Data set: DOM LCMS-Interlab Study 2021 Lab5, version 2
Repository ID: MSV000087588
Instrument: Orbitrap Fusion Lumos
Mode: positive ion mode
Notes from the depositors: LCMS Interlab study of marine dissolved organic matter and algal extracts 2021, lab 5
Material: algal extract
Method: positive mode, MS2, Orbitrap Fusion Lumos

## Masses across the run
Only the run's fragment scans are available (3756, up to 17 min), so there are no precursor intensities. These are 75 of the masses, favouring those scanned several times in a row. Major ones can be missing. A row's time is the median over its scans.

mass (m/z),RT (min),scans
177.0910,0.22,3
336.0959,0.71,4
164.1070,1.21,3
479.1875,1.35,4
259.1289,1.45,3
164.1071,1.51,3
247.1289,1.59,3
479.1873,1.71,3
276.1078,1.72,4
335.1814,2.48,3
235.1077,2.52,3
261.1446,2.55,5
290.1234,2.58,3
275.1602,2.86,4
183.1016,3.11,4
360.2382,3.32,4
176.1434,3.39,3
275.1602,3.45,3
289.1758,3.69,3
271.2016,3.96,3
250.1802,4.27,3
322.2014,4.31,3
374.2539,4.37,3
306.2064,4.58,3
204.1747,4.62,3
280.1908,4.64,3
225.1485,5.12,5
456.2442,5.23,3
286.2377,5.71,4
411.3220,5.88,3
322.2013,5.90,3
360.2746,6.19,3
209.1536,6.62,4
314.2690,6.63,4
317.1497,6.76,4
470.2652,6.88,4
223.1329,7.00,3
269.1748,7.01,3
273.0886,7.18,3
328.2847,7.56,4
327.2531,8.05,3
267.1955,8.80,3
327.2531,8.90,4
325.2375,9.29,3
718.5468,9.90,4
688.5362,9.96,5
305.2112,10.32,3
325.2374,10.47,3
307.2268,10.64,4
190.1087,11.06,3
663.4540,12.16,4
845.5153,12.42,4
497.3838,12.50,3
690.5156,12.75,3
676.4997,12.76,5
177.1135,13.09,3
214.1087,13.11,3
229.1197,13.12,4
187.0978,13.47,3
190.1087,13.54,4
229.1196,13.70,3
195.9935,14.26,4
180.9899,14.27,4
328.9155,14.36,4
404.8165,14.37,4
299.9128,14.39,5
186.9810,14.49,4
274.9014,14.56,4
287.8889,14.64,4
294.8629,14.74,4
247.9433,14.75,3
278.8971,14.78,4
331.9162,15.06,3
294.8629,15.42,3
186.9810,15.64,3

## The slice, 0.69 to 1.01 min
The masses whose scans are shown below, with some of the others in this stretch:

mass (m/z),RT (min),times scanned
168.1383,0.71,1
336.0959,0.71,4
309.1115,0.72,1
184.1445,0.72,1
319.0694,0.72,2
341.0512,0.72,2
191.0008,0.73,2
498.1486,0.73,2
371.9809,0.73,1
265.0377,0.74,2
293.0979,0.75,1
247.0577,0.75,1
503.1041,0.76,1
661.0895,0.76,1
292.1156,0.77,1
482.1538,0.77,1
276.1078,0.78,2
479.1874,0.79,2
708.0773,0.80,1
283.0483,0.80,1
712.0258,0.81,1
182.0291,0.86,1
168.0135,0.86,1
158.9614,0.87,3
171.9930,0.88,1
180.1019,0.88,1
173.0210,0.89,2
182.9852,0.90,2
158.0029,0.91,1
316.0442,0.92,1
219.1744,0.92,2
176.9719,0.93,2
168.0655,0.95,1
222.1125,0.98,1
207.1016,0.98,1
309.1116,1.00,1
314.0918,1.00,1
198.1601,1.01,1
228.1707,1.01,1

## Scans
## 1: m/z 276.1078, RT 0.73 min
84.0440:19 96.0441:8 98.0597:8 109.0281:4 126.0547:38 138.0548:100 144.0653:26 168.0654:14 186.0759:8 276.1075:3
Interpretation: [M+H-H2O]+ of C11H19NO8, probably N-Acetylmuramic Acid, CC(=O)NC1C(O)OC(CO)C(O)C1OC(C)C(=O)O. (p = 0.77). Likely class: Organooxygen compounds.
Annotated peaks: 276.1075: precursor; 186.0759: C8H12NO4+ (C3H6O3 lost); 168.0654: C8H10NO3+; 144.0653: C6H10NO3+; 138.0548: C7H8NO2+; 126.0547: C6H8NO2+; 109.0281: C6H5O2+; 98.0597: C5H8NO+; 96.0441: C5H6NO+; 84.0440: C4H6NO+
Chance of each structure: N-Acetylmuramic Acid, CC(=O)NC1C(O)OC(CO)C(O)C1OC(C)C(=O)O as [M+H-H2O]+, p=77%; CC(O)=NC1C2OCC(O2)C(O)C1OC(C)C(=O)O as [M+H]+, p=13%; none of these, p=10%

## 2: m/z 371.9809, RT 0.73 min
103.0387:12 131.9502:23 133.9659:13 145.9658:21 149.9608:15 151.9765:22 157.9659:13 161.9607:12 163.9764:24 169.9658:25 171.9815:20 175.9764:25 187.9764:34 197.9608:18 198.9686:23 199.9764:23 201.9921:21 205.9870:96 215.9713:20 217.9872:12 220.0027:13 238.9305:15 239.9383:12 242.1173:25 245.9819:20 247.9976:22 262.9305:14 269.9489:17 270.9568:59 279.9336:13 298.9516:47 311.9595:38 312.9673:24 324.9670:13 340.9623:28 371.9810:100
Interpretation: Likely inorganic or metal-containing ion. (p = 0.80)

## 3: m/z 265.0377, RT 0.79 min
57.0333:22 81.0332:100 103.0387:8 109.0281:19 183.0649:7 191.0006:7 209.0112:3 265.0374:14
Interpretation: Best ion formula, uncertain: C9H13O7S+. (p = 0.66).
Annotated peaks: 265.0374: precursor; 191.0006: C6H7O5S+ (C3H6O2 lost); 183.0649: C9H11O4+ (H2O3S lost); 109.0281: C6H5O2+; 103.0387: C4H7O3+; 81.0332: C5H5O+; 57.0333: C3H5O+

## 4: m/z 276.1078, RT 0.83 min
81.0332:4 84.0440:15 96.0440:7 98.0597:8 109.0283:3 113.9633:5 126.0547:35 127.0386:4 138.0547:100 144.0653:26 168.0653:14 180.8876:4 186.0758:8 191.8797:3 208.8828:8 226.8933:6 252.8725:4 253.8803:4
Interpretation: [M+H-H2O]+ of C11H19NO8, probably N-Acetylmuramic Acid, CC(=O)NC1C(O)OC(CO)C(O)C1OC(C)C(=O)O. (p = 0.76). Likely class: Organooxygen compounds.
Annotated peaks: 186.0758: C8H12NO4+ (C3H6O3 lost); 168.0653: C8H10NO3+; 144.0653: C6H10NO3+; 138.0547: C7H8NO2+; 126.0547: C6H8NO2+; 98.0597: C5H8NO+; 96.0440: C5H6NO+; 84.0440: C4H6NO+
Chance of each structure: N-Acetylmuramic Acid, CC(=O)NC1C(O)OC(CO)C(O)C1OC(C)C(=O)O as [M+H-H2O]+, p=76%; CC(O)=NC1C2OCC(O2)C(O)C1OC(C)C(=O)O as [M+H]+, p=13%; none of these, p=11%

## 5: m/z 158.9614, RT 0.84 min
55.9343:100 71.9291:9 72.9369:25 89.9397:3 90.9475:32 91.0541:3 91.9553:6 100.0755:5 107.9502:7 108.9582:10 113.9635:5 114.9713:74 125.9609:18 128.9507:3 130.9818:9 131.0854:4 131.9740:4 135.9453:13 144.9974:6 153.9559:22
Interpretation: Likely salt cluster ion. (p = 0.80)

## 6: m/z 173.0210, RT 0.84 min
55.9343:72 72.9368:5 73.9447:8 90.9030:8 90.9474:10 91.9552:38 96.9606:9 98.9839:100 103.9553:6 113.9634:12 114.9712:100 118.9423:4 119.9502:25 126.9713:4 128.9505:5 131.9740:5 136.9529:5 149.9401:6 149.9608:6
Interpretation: C3H10O6P+; most likely C3H9O6P as [M+H]+. No structure assigned. Much of the strong signal is not assigned to this ion.

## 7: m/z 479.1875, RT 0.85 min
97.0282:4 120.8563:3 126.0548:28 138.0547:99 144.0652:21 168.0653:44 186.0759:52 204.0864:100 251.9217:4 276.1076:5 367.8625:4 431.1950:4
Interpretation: [M+H-H2O]+ of C19H32N2O13; probably (NAG)(NAM)-None, CC(=O)NC1C(OC2C(CO)OC(O)C(NC(C)=O)C2OC(C)C(=O)O)OC(CO)C(O)C1O or a near isomer. (p = 0.82).
Annotated peaks: 276.1076: C11H18NO7+; 204.0864: C8H14NO5+; 186.0759: C8H12NO4+; 168.0653: C8H10NO3+; 144.0652: C6H10NO3+; 138.0547: C7H8NO2+; 126.0548: C6H8NO2+; 97.0282: C5H5O2+
Chance of each structure: (NAG)(NAM)-None, CC(=O)NC1C(OC2C(CO)OC(O)C(NC(C)=O)C2OC(C)C(=O)O)OC(CO)C(O)C1O as [M+H-H2O]+, p=48%; (NAG)(anNAM)-None, CC(=O)NC1C(OC2C3COC(O3)C(NC(C)=O)C2OC(C)C(=O)O)OC(CO)C(O)C1O as [M+H]+, p=7%; beta-MurNAc-(1->4)-GlcpNAc, CC(=O)NC1C(O)OC(CO)C(OC2OC(CO)C(O)C(OC(C)C(=O)O)C2NC(C)=O)C1O as [M+H-H2O]+, p=7%; CC(=O)NC1C(OC(=O)C(C)OC2C(O)C(CO)OC(O)C2NC(C)=O)OC(CO)C(O)C1O as [M+H-H2O]+, p=3%; none of these, p=35%

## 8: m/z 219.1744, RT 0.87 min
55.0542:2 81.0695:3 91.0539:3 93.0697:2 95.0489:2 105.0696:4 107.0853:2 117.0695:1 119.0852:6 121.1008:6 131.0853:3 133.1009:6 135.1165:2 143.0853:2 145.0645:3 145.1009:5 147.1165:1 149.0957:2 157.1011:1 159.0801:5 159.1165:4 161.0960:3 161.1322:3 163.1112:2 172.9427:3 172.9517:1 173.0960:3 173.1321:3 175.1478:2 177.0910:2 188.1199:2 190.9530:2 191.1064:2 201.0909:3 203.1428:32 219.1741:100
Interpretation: Composition C15H23O+; not identified further. (p = 1.00).
Annotated peaks: 219.1741: precursor; 203.1428: C14H19O+ (CH4 lost); 175.1478: C13H19+ (C2H4O lost); 173.1321: C13H17+ (C2H6O lost); 163.1112: C11H15O+ (C4H8 lost); 161.1322: C12H17+ (C3H6O lost); 161.0960: C11H13O+ (C4H10 lost); 159.1165: C12H15+ (C3H8O lost); 157.1011: C12H13+; 149.0957: C10H13O+ (C5H10 lost); 147.1165: C11H15+ (C4H8O lost); 145.1009: C11H13+ (C4H10O lost); 135.1165: C10H15+ (C5H8O lost); 133.1009: C10H13+ (C5H10O lost); 131.0853: C10H11+ (C5H12O lost); 121.1008: C9H13+ (C6H10O lost); 119.0852: C9H11+; 117.0695: C9H9+; 107.0853: C8H11+; 105.0696: C8H9+; 95.0489: C6H7O+; 93.0697: C7H9+; 91.0539: C7H7+; 81.0695: C6H9+; 55.0542: C4H7+

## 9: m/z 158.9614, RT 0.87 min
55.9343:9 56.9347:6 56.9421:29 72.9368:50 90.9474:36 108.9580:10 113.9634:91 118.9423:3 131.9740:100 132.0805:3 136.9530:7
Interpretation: Likely salt cluster ion. (p = 0.80)

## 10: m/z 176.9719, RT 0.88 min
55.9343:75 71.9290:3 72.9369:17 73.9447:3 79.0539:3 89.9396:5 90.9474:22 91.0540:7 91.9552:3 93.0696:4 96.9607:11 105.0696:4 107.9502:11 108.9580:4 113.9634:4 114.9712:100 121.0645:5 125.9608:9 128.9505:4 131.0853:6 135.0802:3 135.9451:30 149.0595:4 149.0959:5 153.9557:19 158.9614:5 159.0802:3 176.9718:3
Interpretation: Likely inorganic or metal-containing ion. (p = 0.80)

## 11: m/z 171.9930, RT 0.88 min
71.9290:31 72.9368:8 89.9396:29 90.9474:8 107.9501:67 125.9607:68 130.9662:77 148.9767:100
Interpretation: Likely inorganic or metal-containing ion. (p = 0.80)

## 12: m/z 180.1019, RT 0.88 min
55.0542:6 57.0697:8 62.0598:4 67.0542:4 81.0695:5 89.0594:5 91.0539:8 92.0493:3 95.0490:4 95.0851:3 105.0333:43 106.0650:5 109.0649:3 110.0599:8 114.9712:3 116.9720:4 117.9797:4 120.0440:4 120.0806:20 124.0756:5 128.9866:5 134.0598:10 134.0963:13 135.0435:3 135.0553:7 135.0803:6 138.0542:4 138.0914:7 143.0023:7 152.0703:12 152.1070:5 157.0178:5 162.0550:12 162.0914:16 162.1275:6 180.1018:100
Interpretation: C10H14NO2+; most likely C10H13NO2 as [M+H]+. No structure assigned. (p = 0.82).
Annotated peaks: 180.1018: precursor; 162.0914: C10H12NO+ (H2O lost); 152.1070: C9H14NO+ (CO lost); 152.0703: C8H10NO2+ (C2H4 lost); 138.0914: C8H12NO+ (C2H2O lost); 138.0542: C7H8NO2+ (C3H6 lost); 135.0803: C9H11O+ (CH3NO lost); 135.0435: C8H7O2+ (C2H7N lost); 134.0963: C9H12N+ (CH2O2 lost); 134.0598: C8H8NO+ (C2H6O lost); 124.0756: C7H10NO+ (C3H4O lost); 120.0806: C8H10N+ (C2H4O2 lost); 120.0440: C7H6NO+ (C3H8O lost); 110.0599: C6H8NO+ (C4H6O lost); 109.0649: C7H9O+ (C3H5NO lost); 106.0650: C7H8N+ (C3H6O2 lost); 105.0333: C7H5O+ (C3H9NO lost); 95.0851: C7H11+ (C3H3NO2 lost); 95.0490: C6H7O+ (C4H7NO lost); 92.0493: C6H6N+ (C4H8O2 lost); 91.0539: C7H7+ (C3H7NO2 lost); 81.0695: C6H9+ (C4H5NO2 lost); 67.0542: C5H7+; 62.0598: C2H8NO+; 57.0697: C4H9+; 55.0542: C4H7+

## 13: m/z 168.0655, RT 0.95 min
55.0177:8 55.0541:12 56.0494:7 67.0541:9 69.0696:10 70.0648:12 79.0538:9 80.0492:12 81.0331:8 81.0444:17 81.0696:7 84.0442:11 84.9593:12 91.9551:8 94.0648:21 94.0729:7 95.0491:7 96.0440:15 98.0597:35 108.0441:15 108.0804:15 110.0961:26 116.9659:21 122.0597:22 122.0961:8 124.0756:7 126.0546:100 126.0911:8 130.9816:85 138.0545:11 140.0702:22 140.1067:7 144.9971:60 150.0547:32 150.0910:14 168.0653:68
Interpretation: Composition C8H10NO3+; not identified further. May be an in-source fragment. (p = 1.00).
Annotated peaks: 168.0653: precursor; 150.0547: C8H8NO2+ (H2O lost); 140.0702: C7H10NO2+ (CO lost); 138.0545: C7H8NO2+ (CH2O lost); 126.0546: C6H8NO2+ (C2H2O lost); 124.0756: C7H10NO+ (CO2 lost); 122.0597: C7H8NO+ (CH2O2 lost); 108.0441: C6H6NO+ (C2H4O2 lost); 98.0597: C5H8NO+ (C3H2O2 lost); 96.0440: C5H6NO+ (C3H4O2 lost); 95.0491: C6H7O+ (C2H3NO2 lost); 94.0648: C6H8N+ (C2H2O3 lost); 84.0442: C4H6NO+ (C4H4O2 lost); 81.0696: C6H9+ (C2HNO3 lost); 81.0331: C5H5O+ (C3H5NO2 lost); 80.0492: C5H6N+ (C3H4O3 lost); 79.0538: C6H7+ (C2H3NO3 lost); 70.0648: C4H8N+ (C4H2O3 lost); 69.0696: C5H9+ (C3HNO3 lost); 67.0541: C5H7+; 56.0494: C3H6N+; 55.0541: C4H7+; 55.0177: C3H3O+

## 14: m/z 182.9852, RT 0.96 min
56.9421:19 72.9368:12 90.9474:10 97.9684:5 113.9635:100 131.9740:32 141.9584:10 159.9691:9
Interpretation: Likely inorganic or metal-containing ion. (p = 0.80)

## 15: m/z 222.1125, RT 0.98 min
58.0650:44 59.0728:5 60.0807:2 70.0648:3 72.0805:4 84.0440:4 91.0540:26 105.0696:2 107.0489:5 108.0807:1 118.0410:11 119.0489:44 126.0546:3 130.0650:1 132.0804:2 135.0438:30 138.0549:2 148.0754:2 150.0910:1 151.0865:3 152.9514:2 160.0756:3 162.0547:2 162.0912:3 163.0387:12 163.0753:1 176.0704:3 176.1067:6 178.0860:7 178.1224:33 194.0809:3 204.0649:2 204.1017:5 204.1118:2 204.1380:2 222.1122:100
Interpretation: Composition C12H16NO3+; not identified further. (p = 1.00).
Annotated peaks: 222.1122: precursor; 204.1017: C12H14NO2+ (H2O lost); 194.0809: C10H12NO3+ (C2H4 lost); 178.1224: C11H16NO+ (CO2 lost); 178.0860: C10H12NO2+ (C2H4O lost); 176.1067: C11H14NO+ (CH2O2 lost); 176.0704: C10H10NO2+ (C2H6O lost); 163.0387: C9H7O3+ (C3H9N lost); 162.0912: C10H12NO+ (C2H4O2 lost); 160.0756: C10H10NO+ (C2H6O2 lost); 148.0754: C9H10NO+ (C3H6O2 lost); 138.0549: C7H8NO2+ (C5H8O lost); 135.0438: C8H7O2+ (C4H9NO lost); 126.0546: C6H8NO2+ (C6H8O lost); 119.0489: C8H7O+; 118.0410: C8H6O+•; 107.0489: C7H7O+; 105.0696: C8H9+; 91.0540: C7H7+; 84.0440: C4H6NO+; 72.0805: C4H10N+; 70.0648: C4H8N+; 58.0650: C3H8N+

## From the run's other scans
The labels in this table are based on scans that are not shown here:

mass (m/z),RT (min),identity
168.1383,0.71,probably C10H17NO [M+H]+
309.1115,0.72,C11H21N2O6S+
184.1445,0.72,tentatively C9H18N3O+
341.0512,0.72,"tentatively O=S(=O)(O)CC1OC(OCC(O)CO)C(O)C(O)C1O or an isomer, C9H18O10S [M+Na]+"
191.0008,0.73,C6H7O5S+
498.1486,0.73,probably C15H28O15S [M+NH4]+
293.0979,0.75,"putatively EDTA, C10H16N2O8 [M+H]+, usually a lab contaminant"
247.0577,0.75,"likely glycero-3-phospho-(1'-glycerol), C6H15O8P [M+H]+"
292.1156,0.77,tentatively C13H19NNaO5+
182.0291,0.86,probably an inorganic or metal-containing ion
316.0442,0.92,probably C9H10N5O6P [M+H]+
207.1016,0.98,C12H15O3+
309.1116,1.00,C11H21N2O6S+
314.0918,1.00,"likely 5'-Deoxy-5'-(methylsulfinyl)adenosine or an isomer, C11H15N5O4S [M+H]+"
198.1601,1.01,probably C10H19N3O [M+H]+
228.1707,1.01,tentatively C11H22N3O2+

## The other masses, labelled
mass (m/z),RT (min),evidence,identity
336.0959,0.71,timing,probably [M+NH4]+ of the molecule that gives 341.0512 (tentatively O=S(=O)(O)CC1OC(OCC(O)CO)C(O)C(O)C1O or an isomer)
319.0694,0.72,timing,probably [M+H]+ of the molecule that gives 341.0512 (tentatively O=S(=O)(O)CC1OC(OCC(O)CO)C(O)C(O)C1O or an isomer)
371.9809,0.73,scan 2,probably an inorganic or metal-containing ion
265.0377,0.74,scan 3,tentatively C9H13O7S+
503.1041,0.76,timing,probably [M+Na]+ of the molecule that gives 498.1486 (C15H28O15S)
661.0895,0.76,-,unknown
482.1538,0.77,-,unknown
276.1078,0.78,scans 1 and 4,"likely N-Acetylmuramic Acid, C11H19NO8 [M+H-H2O]+"
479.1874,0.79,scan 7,"likely (NAG)(NAM)-None or an isomer, C19H32N2O13 [M+H-H2O]+"
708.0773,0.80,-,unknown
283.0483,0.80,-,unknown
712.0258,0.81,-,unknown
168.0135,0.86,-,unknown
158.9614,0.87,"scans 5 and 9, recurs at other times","probably a salt cluster ion (perhaps background, or a peak's tail)"
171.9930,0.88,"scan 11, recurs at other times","probably an inorganic or metal-containing ion (perhaps background, or a peak's tail)"
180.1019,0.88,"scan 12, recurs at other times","probably C10H13NO2 [M+H]+ (perhaps background, or a peak's tail)"
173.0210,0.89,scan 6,probably C3H9O6P [M+H]+ (the spectrum may be mixed)
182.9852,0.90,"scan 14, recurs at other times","probably an inorganic or metal-containing ion (perhaps background, or a peak's tail)"
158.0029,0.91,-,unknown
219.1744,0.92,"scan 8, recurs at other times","C15H23O+ (perhaps background, or a peak's tail)"
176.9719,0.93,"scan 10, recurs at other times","probably an inorganic or metal-containing ion (perhaps background, or a peak's tail)"
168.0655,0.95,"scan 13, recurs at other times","C8H10NO3+ (perhaps background, or a peak's tail)"
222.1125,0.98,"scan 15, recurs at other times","C12H16NO3+ (perhaps background, or a peak's tail)"

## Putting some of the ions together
- At 0.72 min, 3 masses probably come from one molecule, tentatively O=S(=O)(O)CC1OC(OCC(O)CO)C(O)C(O)C1O or an isomer (C9H18O10S): 341.0512 [M+Na]+, 319.0694 [M+H]+ and 336.0959 [M+NH4]+.
- At 0.73 min, 2 masses probably come from one molecule, C15H28O15S: 498.1486 [M+NH4]+ and 503.1041 [M+Na]+.